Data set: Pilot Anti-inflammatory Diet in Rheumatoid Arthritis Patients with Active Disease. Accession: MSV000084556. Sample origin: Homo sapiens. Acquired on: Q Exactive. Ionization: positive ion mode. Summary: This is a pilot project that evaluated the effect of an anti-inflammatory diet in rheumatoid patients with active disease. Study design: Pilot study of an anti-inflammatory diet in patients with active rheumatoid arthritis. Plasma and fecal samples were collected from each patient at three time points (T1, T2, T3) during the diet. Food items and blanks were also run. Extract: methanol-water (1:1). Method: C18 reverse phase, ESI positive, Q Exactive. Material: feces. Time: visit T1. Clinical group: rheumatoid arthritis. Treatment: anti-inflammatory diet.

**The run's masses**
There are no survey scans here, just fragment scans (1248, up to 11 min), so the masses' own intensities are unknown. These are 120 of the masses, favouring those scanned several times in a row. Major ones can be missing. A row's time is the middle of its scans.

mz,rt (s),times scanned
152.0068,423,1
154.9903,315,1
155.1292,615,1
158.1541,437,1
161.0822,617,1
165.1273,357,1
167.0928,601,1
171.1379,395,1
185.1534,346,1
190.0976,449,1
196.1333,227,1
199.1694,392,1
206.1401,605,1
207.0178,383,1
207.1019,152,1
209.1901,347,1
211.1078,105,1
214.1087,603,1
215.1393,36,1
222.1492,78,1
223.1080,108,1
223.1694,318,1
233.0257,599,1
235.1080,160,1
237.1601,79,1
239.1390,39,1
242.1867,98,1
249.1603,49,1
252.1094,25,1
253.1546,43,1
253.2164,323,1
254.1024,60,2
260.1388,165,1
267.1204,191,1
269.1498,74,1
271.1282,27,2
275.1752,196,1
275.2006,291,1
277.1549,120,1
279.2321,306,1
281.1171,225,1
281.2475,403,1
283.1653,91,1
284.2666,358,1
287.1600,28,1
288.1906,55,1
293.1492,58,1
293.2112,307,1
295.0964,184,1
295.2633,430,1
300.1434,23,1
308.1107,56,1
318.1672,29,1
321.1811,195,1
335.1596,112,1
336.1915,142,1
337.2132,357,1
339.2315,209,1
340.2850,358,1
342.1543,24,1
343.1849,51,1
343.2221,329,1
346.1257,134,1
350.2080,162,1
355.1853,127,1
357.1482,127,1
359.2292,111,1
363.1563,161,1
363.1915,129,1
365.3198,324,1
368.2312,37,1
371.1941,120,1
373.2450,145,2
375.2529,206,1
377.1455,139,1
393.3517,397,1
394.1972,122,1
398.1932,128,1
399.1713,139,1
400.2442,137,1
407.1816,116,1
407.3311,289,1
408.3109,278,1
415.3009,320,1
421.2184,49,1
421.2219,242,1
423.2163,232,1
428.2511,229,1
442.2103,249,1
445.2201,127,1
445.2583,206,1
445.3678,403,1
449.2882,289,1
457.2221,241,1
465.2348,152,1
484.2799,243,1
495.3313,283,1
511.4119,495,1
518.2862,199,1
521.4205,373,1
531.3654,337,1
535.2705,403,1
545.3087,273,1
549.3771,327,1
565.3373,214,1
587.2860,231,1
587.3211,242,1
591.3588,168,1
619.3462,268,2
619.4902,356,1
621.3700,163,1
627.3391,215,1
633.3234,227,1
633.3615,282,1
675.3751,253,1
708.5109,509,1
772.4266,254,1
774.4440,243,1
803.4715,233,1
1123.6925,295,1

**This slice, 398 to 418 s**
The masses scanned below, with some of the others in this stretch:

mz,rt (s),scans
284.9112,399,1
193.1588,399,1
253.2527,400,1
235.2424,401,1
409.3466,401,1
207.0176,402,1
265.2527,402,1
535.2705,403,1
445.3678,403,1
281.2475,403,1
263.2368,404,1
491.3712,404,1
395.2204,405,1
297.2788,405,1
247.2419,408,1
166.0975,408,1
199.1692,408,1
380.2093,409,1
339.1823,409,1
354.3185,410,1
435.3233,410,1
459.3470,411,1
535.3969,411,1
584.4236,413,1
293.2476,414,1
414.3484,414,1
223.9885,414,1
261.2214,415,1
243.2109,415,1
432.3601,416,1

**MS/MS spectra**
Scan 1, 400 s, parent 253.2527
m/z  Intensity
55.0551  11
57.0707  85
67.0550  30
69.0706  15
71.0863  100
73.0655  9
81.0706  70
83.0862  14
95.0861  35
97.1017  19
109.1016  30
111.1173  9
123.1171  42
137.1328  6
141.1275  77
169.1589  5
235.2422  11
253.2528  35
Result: Composition C17H33O+; not identified further.
Annotated peaks:
- 55.0551 = C4H7+
- 57.0707 = C4H9+
- 67.0550 = C5H7+
- 69.0706 = C5H9+
- 71.0863 = C5H11+
- 73.0655 = C4H9O+
- 81.0706 = C6H9+
- 83.0862 = C6H11+
- 95.0861 = C7H11+
- 97.1017 = C7H13+
- 109.1016 = C8H13+
- 111.1173 = C8H15+
- 123.1171 = C9H15+
- 137.1328 = C10H17+
- 141.1275 = C9H17O+
- 169.1589 = C11H21O+ loss of C6H12
- 235.2422 = C17H31+ loss of H2O
- 253.2528 = C17H33O+ precursor

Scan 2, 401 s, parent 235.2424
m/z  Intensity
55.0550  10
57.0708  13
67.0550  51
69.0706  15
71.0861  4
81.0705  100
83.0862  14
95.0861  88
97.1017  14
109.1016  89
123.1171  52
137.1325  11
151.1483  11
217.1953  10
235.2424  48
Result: Composition C17H31+; not identified further.
Annotated peaks:
- 55.0550 = C4H7+
- 57.0708 = C4H9+
- 67.0550 = C5H7+
- 69.0706 = C5H9+
- 71.0861 = C5H11+
- 81.0705 = C6H9+
- 83.0862 = C6H11+
- 95.0861 = C7H11+
- 97.1017 = C7H13+
- 109.1016 = C8H13+
- 123.1171 = C9H15+
- 137.1325 = C10H17+ loss of C7H14
- 151.1483 = C11H19+ loss of C6H12
- 235.2424 = C17H31+ precursor
Chance of each structure:
- heptadeca-8,10-dien-7-ol, CCCCCCC=CC=CC(O)CCCCCC as [M+H-H2O]+ (14%)
- heptadeca-9,11-dien-8-ol, CCCCCC=CC=CC(O)CCCCCCC as [M+H-H2O]+ (14%)
- heptadeca-7,9-dien-6-ol, CCCCCCCC=CC=CC(O)CCCCC as [M+H-H2O]+ (13%)
- 3Z,6Z,9Z-Heptadecatriene, CCC=CCC=CCC=CCCCCCCC as [M+H]+ (8%)
- not listed (51%)

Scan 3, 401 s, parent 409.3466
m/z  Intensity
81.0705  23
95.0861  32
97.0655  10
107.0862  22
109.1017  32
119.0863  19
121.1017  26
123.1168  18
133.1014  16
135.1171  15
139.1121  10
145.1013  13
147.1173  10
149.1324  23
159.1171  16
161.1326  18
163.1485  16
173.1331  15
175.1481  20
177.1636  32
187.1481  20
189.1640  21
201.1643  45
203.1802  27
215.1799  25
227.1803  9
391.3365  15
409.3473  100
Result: Composition C29H45O+; not identified further.
Annotated peaks:
- 81.0705 = C6H9+
- 95.0861 = C7H11+
- 97.0655 = C6H9O+
- 107.0862 = C8H11+
- 109.1017 = C8H13+
- 119.0863 = C9H11+
- 121.1017 = C9H13+
- 123.1168 = C9H15+
- 133.1014 = C10H13+
- 135.1171 = C10H15+
- 139.1121 = C9H15O+
- 145.1013 = C11H13+
- 147.1173 = C11H15+
- 149.1324 = C11H17+
- 159.1171 = C12H15+
- 161.1326 = C12H17+
- 163.1485 = C12H19+
- 173.1331 = C13H17+
- 175.1481 = C13H19+
- 177.1636 = C13H21+
- 187.1481 = C14H19+
- 189.1640 = C14H21+
- 201.1643 = C15H21+
- 203.1802 = C15H23+
- 215.1799 = C16H23+
- 227.1803 = C17H23+
- 391.3365 = C29H43+ loss of H2O
- 409.3473 = C29H45O+ precursor

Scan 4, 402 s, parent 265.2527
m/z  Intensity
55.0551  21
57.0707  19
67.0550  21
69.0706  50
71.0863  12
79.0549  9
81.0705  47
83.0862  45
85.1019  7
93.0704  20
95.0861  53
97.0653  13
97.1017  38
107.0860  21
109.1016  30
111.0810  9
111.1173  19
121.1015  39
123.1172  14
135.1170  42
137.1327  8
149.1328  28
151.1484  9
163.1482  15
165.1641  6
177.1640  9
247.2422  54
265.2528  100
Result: Composition C18H33O+; not identified further.
Annotated peaks:
- 55.0551 = C4H7+
- 57.0707 = C4H9+
- 67.0550 = C5H7+
- 69.0706 = C5H9+
- 71.0863 = C5H11+
- 79.0549 = C6H7+
- 81.0705 = C6H9+
- 83.0862 = C6H11+
- 85.1019 = C6H13+
- 93.0704 = C7H9+
- 95.0861 = C7H11+
- 97.0653 = C6H9O+
- 97.1017 = C7H13+
- 107.0860 = C8H11+
- 109.1016 = C8H13+
- 111.0810 = C7H11O+
- 111.1173 = C8H15+
- 121.1015 = C9H13+
- 123.1172 = C9H15+
- 135.1170 = C10H15+
- 137.1327 = C10H17+
- 149.1328 = C11H17+
- 151.1484 = C11H19+
- 163.1482 = C12H19+
- 165.1641 = C12H21+
- 177.1640 = C13H21+ loss of C5H12O
- 247.2422 = C18H31+ loss of H2O
- 265.2528 = C18H33O+ precursor

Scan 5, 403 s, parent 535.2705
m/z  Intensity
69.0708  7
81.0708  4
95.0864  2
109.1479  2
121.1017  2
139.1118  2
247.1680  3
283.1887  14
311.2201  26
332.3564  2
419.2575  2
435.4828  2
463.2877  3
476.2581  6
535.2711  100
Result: Candidate ion formulas, none certain: C27H44NaO7S+, score 0.61. Top candidate: [M+Na]+ of C27H44O7S. If C27H44NaO7S+: fragment formulas: 311.2201 C16H32NaO4+, 283.1887 C14H28NaO4+, 247.1680 C14H24NaO2+, 139.1118 C9H15O+, 121.1017 C9H13+, 95.0864 C7H11+, 81.0708 C6H9+, 69.0708 C5H9+. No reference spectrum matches.

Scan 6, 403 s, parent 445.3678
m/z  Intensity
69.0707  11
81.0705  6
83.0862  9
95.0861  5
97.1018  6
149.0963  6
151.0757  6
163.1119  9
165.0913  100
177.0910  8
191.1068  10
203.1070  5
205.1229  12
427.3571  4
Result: Composition C29H49O3+; not identified further.
Annotated peaks:
- 69.0707 = C5H9+
- 81.0705 = C6H9+
- 83.0862 = C6H11+
- 95.0861 = C7H11+
- 97.1018 = C7H13+
- 149.0963 = C10H13O+
- 151.0757 = C9H11O2+
- 163.1119 = C11H15O+
- 165.0913 = C10H13O2+
- 177.0910 = C11H13O2+
- 191.1068 = C12H15O2+
- 203.1070 = C13H15O2+
- 205.1229 = C13H17O2+
- 427.3571 = C29H47O2+ loss of H2O

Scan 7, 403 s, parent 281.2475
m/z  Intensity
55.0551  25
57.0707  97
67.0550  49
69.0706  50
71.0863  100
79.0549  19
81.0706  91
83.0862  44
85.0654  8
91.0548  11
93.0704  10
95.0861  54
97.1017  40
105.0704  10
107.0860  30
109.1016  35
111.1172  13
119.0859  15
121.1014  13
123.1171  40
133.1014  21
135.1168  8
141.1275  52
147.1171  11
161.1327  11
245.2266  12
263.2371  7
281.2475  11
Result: Composition C18H33O2+; not identified further. Likely class: Fatty Acyls.
Annotated peaks:
- 55.0551 = C4H7+
- 57.0707 = C4H9+
- 67.0550 = C5H7+
- 69.0706 = C5H9+
- 71.0863 = C5H11+
- 79.0549 = C6H7+
- 81.0706 = C6H9+
- 83.0862 = C6H11+
- 85.0654 = C5H9O+
- 91.0548 = C7H7+
- 93.0704 = C7H9+
- 95.0861 = C7H11+
- 97.1017 = C7H13+
- 105.0704 = C8H9+
- 107.0860 = C8H11+
- 109.1016 = C8H13+
- 111.1172 = C8H15+
- 119.0859 = C9H11+
- 121.1014 = C9H13+
- 123.1171 = C9H15+
- 133.1014 = C10H13+
- 135.1168 = C10H15+
- 141.1275 = C9H17O+
- 147.1171 = C11H15+
- 245.2266 = C18H29+ loss of 2 H2O
- 263.2371 = C18H31O+ loss of H2O
- 281.2475 = C18H33O2+ precursor

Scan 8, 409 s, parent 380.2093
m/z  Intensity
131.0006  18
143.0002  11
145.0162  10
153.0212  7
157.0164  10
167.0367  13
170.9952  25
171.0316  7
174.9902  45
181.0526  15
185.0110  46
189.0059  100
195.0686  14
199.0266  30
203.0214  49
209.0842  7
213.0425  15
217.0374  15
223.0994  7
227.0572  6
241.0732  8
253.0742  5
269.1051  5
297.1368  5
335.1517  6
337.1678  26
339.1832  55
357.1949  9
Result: Likely metal adduct ion.

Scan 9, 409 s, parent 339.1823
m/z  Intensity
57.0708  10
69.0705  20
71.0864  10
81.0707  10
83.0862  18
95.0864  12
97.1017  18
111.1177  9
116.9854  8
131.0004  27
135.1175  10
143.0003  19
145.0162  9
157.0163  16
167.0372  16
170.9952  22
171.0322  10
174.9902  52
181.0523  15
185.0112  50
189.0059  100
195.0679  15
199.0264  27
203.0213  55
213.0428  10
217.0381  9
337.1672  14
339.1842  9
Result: Fragments with one fitting formula: 135.1175 C10H15+, 111.1177 C8H15+, 97.1017 C7H13+, 95.0864 C7H11+, 83.0862 C6H11+, 81.0707 C6H9+, 69.0705 C5H9+. Formula: undetermined. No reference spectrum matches.

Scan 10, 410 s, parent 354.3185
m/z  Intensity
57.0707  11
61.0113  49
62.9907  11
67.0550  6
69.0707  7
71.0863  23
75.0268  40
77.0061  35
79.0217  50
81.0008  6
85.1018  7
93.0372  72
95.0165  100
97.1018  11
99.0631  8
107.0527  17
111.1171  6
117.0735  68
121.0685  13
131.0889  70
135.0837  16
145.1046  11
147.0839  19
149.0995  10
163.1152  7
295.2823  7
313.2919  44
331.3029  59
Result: Fragments with one fitting formula: 111.1171 C8H15+, 97.1018 C7H13+, 85.1018 C6H13+, 71.0863 C5H11+, 69.0707 C5H9+, 67.0550 C5H7+. Formula: undetermined. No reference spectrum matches.

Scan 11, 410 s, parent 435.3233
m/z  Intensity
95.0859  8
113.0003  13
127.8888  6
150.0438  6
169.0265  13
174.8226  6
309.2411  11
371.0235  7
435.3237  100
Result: Ion formula probably C23H48O5P+.
Annotated peaks:
- 95.0859 = C7H11+
- 113.0003 = CH6O4P+
- 169.0265 = C4H10O5P+
- 435.3237 = C23H48O5P+ precursor
Chance of each structure for C23H47O5P [M+H]+:
- [(1S,2R)-2-hexadecoxycyclohexyl] methyl hydrogen phosphate, CCCCCCCCCCCCCCCCOC1CCCCC1OP(=O)(O)OC (43%)
- not listed (57%)

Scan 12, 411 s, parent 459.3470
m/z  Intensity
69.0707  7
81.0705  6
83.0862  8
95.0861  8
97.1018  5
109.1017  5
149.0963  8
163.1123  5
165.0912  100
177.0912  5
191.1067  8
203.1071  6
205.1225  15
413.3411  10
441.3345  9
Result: Composition C29H47O4+; not identified further. Likely class: Prenol lipids.
Annotated peaks:
- 69.0707 = C5H9+
- 81.0705 = C6H9+
- 83.0862 = C6H11+
- 95.0861 = C7H11+
- 97.1018 = C7H13+
- 109.1017 = C8H13+
- 149.0963 = C10H13O+
- 163.1123 = C11H15O+
- 165.0912 = C10H13O2+
- 177.0912 = C11H13O2+
- 191.1067 = C12H15O2+
- 203.1071 = C13H15O2+
- 205.1225 = C13H17O2+

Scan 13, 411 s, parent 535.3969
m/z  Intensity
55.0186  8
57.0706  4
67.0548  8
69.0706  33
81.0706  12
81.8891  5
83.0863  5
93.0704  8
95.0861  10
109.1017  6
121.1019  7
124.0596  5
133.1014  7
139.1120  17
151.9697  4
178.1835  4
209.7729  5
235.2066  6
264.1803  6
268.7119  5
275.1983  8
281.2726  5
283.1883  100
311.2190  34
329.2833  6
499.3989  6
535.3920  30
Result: Fragments with one fitting formula: 139.1120 C9H15O+, 133.1014 C10H13+, 121.1019 C9H13+, 109.1017 C8H13+, 95.0861 C7H11+, 93.0704 C7H9+, 83.0863 C6H11+, 81.0706 C6H9+, 69.0706 C5H9+, 67.0548 C5H7+, 55.0186 C3H3O+. Formula: undetermined. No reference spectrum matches.

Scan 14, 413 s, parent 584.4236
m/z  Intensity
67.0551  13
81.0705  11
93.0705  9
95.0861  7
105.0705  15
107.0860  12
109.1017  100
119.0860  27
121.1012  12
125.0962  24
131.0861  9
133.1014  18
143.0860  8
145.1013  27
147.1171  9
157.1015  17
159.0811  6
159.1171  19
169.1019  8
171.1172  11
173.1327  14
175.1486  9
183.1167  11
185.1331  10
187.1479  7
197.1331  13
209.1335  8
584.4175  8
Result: Fragments with one fitting formula: 173.1327 C13H17+, 171.1172 C13H15+, 169.1019 C13H13+, 159.1171 C12H15+, 157.1015 C12H13+, 147.1171 C11H15+, 145.1013 C11H13+, 143.0860 C11H11+, 133.1014 C10H13+, 131.0861 C10H11+, 125.0962 C8H13O+, 121.1012 C9H13+, 119.0860 C9H11+, 109.1017 C8H13+, 107.0860 C8H11+, 105.0705 C8H9+, 95.0861 C7H11+, 93.0705 C7H9+, 81.0705 C6H9+. Formula: undetermined. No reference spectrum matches.

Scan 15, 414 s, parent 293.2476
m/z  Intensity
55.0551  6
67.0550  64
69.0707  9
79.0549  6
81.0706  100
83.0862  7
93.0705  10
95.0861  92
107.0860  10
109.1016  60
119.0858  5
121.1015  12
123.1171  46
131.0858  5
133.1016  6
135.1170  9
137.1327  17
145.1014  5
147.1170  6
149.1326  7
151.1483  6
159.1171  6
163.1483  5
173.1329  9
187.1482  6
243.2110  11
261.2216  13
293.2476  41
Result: A weak lead: FA 18:3 methyl ester, C19H32O2, [M+H]+.
Annotated peaks:
- 55.0551 = C4H7+
- 67.0550 = C5H7+
- 69.0707 = C5H9+
- 79.0549 = C6H7+
- 81.0706 = C6H9+
- 83.0862 = C6H11+
- 93.0705 = C7H9+
- 95.0861 = C7H11+
- 107.0860 = C8H11+
- 109.1016 = C8H13+
- 119.0858 = C9H11+
- 121.1015 = C9H13+
- 123.1171 = C9H15+
- 131.0858 = C10H11+
- 133.1016 = C10H13+
- 135.1170 = C10H15+
- 137.1327 = C10H17+
- 145.1014 = C11H13+
- 147.1170 = C11H15+
- 149.1326 = C11H17+
- 151.1483 = C11H19+
- 159.1171 = C12H15+
- 163.1483 = C12H19+
- 243.2110 = C18H27+
- 261.2216 = C18H29O+ loss of CH4O
- 293.2476 = C19H33O2+ precursor

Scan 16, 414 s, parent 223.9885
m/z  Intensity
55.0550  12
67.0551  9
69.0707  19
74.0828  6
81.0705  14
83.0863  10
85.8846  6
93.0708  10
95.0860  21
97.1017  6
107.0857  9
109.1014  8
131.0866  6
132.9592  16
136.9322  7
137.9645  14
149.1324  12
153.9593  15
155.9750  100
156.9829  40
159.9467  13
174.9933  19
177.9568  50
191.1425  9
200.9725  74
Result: Likely inorganic or metal-containing ion.

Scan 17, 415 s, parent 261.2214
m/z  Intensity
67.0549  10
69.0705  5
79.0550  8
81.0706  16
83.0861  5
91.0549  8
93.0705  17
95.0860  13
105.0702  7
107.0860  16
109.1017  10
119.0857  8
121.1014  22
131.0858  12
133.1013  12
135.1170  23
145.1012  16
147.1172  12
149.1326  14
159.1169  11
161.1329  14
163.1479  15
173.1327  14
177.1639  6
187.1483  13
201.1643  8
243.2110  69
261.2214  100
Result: A weak lead: FA 18:3, C18H30O2, [M+H-H2O]+.
Annotated peaks:
- 67.0549 = C5H7+
- 69.0705 = C5H9+
- 79.0550 = C6H7+
- 81.0706 = C6H9+
- 83.0861 = C6H11+
- 91.0549 = C7H7+
- 93.0705 = C7H9+
- 95.0860 = C7H11+
- 105.0702 = C8H9+
- 107.0860 = C8H11+
- 109.1017 = C8H13+
- 119.0857 = C9H11+
- 121.1014 = C9H13+
- 131.0858 = C10H11+
- 133.1013 = C10H13+
- 135.1170 = C10H15+
- 145.1012 = C11H13+
- 147.1172 = C11H15+
- 149.1326 = C11H17+
- 159.1169 = C12H15+
- 161.1329 = C12H17+
- 163.1479 = C12H19+ loss of C6H10O
- 173.1327 = C13H17+ loss of C5H12O
- 177.1639 = C13H21+ loss of C5H8O
- 187.1483 = C14H19+ loss of C4H10O
- 201.1643 = C15H21+ loss of C3H8O
- 243.2110 = C18H27+ loss of H2O
- 261.2214 = C18H29O+ precursor

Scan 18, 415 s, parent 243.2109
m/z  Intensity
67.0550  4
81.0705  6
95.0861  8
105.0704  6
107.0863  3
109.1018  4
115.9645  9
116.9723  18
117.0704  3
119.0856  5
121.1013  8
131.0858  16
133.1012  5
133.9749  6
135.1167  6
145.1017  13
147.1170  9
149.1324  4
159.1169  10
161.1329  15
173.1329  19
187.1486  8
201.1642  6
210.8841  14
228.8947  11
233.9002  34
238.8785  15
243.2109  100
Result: Comes out with scan 17, and the two masses fit one molecule, C18H30O2, as [M+H-H2O]+ there and [M+H-2H2O]+ here. The ion is then C18H27+.
Annotated peaks:
- 67.0550 = C5H7+
- 81.0705 = C6H9+
- 95.0861 = C7H11+
- 105.0704 = C8H9+
- 107.0863 = C8H11+
- 109.1018 = C8H13+
- 117.0704 = C9H9+
- 119.0856 = C9H11+
- 121.1013 = C9H13+
- 131.0858 = C10H11+
- 133.1012 = C10H13+
- 135.1167 = C10H15+
- 145.1017 = C11H13+ loss of C7H14
- 147.1170 = C11H15+ loss of C7H12
- 149.1324 = C11H17+ loss of C7H10
- 159.1169 = C12H15+ loss of C6H12
- 161.1329 = C12H17+ loss of C6H10
- 173.1329 = C13H17+ loss of C5H10
- 187.1486 = C14H19+ loss of C4H8
- 201.1642 = C15H21+ loss of C3H6
- 243.2109 = C18H27+ precursor

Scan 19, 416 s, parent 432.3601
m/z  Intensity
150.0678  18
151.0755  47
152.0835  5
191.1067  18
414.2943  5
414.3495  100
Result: Candidate ion formulas, none certain: C26H46N3O2+, score 0.51. Top candidate: [M+H]+ of C26H45N3O2. If C26H46N3O2+: fragments: 414.3495 C26H44N3O+, 191.1067 C12H15O2+, 151.0755 C9H11O2+. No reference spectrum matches.

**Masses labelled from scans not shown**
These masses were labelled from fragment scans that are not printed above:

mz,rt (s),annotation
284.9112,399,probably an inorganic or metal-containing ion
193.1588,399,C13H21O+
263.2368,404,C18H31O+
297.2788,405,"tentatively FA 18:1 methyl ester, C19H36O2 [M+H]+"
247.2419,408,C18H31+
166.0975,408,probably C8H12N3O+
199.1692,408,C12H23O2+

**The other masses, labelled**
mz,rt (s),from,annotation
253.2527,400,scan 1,C17H33O+
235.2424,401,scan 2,C17H31+
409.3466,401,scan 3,C29H45O+
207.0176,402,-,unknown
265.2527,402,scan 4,C18H33O+
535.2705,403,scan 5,unknown
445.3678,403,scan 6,C29H49O3+
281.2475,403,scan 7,C18H33O2+
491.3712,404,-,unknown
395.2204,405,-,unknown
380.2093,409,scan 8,probably a metal adduct ion
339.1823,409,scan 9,unknown
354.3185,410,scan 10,unknown
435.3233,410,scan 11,tentatively C23H48O5P+
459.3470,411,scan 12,C29H47O4+
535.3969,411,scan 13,unknown
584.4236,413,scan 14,unknown
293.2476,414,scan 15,"tentatively FA 18:3 methyl ester, C19H32O2 [M+H]+"
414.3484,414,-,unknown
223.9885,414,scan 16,probably an inorganic or metal-containing ion
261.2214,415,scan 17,"tentatively FA 18:3, C18H30O2 [M+H-H2O]+"
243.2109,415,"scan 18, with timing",probably [M+H-2H2O]+ of the molecule that gives 261.2214 (tentatively FA 18:3)
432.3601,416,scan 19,unknown

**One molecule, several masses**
- At 415 s, 2 masses probably come from one molecule, tentatively FA 18:3 (C18H30O2): 261.2214 [M+H-H2O]+ and 243.2109 [M+H-2H2O]+.